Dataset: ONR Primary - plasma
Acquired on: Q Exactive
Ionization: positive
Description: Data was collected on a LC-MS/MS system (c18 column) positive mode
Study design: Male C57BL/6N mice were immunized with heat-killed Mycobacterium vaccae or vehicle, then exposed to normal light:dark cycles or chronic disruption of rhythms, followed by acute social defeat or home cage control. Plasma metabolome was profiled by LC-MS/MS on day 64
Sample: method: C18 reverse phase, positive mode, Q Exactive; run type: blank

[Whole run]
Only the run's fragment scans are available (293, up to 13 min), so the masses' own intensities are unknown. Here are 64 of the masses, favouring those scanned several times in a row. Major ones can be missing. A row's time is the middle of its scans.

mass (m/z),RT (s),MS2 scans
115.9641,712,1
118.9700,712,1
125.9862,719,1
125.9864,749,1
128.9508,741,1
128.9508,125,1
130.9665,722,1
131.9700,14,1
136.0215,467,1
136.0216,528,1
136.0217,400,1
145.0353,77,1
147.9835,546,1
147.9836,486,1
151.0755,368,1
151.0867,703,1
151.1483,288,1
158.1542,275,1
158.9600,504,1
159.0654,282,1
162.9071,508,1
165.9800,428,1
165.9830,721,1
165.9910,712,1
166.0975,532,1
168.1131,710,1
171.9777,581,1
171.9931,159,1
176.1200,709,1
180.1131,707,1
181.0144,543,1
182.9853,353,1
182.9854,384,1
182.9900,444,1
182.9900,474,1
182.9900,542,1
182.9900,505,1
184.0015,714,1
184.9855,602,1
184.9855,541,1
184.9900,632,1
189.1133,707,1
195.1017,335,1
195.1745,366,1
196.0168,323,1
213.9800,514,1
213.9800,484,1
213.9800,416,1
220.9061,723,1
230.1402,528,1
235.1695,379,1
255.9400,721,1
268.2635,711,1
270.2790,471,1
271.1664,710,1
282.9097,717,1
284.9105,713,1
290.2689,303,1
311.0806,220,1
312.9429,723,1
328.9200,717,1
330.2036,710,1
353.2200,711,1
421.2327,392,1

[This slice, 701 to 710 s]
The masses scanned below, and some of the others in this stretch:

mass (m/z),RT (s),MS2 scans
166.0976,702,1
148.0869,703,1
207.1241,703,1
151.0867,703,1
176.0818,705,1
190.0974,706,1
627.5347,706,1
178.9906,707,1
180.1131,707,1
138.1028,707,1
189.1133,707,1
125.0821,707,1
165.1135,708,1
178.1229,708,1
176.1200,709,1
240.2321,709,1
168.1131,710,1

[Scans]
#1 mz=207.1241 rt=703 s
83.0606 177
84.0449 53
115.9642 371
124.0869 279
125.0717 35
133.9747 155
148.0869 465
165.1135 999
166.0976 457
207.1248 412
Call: The ion is C10H15N4O+.
Peak assignments:
83.0606 C4H7N2+
84.0449 C4H6NO+
124.0869 C6H10N3+ loss of C4H5NO
148.0869 C8H10N3+ loss of C2H5NO
165.1135 C8H13N4+ loss of C2H2O
166.0976 C8H12N3O+ loss of C2H3N
207.1248 C10H15N4O+ (precursor)

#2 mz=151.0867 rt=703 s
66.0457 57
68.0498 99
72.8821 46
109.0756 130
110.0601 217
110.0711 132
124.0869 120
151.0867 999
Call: The ion is C8H11N2O+.
Peak assignments:
68.0498 C4H6N+ loss of C4H5NO
109.0756 C6H9N2+ loss of C2H2O
110.0601 C6H8NO+ loss of C2H3N
151.0867 C8H11N2O+ (precursor)

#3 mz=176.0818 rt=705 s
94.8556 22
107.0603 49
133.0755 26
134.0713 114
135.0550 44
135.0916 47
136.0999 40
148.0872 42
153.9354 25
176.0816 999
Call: The ion is C9H10N3O+.
Peak assignments:
107.0603 C6H7N2+ loss of C3H3NO
133.0755 C8H9N2+ loss of HNCO
134.0713 C7H8N3+ loss of C2H2O
135.0550 C7H7N2O+ loss of C2H3N
148.0872 C8H10N3+ loss of CO
176.0816 C9H10N3O+ (precursor)

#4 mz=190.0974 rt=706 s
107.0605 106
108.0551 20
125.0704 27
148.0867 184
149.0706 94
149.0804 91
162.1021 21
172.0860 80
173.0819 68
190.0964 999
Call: The ion is C10H12N3O+.
Peak assignments:
107.0605 C6H7N2+ loss of C4H5NO
108.0551 C5H6N3+ loss of C5H6O
125.0704 C6H9N2O+ loss of C4H3N
148.0867 C8H10N3+ loss of C2H2O
149.0706 C8H9N2O+ loss of C2H3N
162.1021 C9H12N3+ loss of CO
172.0860 C10H10N3+ loss of H2O
190.0964 C10H12N3O+ (precursor)

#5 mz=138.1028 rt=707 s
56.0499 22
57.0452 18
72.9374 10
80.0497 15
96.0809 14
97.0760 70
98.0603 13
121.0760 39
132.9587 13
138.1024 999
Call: The ion is C7H12N3+.
Peak assignments:
56.0499 C3H6N+ loss of C4H6N2
57.0452 C2H5N2+ loss of C5H7N
80.0497 C5H6N+ loss of C2H6N2
96.0809 C6H10N+ loss of CH2N2
97.0760 C5H9N2+ loss of C2H3N
121.0760 C7H9N2+ loss of NH3
138.1024 C7H12N3+ (precursor)

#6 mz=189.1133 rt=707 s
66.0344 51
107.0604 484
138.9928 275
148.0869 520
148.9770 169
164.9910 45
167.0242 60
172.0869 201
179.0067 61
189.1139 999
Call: The ion is C10H13N4+.
Peak assignments:
66.0344 C4H4N+
107.0604 C6H7N2+ loss of C4H6N2
148.0869 C8H10N3+ loss of C2H3N
172.0869 C10H10N3+ loss of NH3
189.1139 C10H13N4+ (precursor)

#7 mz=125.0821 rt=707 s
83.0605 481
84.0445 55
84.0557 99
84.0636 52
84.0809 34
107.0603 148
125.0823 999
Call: Likely formula C5H8N4 ([M+H]+, ion C5H9N4+).
Structure candidates for C5H8N4 [M+H]+, most likely first:
0.11 4,6-dimethyl-1,3,5-triazin-2-amine, Cc1nc(C)nc(N)n1
0.89 something else
Peak assignments:
83.0605 C4H7N2+ loss of CH2N2
84.0557 C3H6N3+ loss of C2H3N
125.0823 C5H9N4+ (precursor)

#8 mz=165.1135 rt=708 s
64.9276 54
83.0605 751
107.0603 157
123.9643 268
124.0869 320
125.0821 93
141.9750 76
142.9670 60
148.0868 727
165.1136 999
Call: The ion is C8H13N4+.
Peak assignments:
83.0605 C4H7N2+ loss of C4H6N2
107.0603 C6H7N2+ loss of C2H6N2
124.0869 C6H10N3+ loss of C2H3N
125.0821 C5H9N4+ loss of C3H4
148.0868 C8H10N3+ loss of NH3
165.1136 C8H13N4+ (precursor)

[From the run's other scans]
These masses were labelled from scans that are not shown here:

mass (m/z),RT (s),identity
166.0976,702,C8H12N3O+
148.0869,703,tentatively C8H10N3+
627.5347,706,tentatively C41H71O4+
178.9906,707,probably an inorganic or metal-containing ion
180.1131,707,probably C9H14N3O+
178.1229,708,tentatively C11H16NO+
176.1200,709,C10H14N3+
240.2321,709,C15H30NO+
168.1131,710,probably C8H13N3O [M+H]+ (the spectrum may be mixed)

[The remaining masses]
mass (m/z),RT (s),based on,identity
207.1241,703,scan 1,C10H15N4O+
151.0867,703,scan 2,C8H11N2O+
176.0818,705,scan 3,C9H10N3O+
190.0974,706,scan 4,C10H12N3O+
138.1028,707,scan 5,C7H12N3+
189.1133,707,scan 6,C10H13N4+
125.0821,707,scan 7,probably C5H8N4 [M+H]+
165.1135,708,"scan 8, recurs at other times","C8H13N4+ (perhaps background, or a peak's tail)"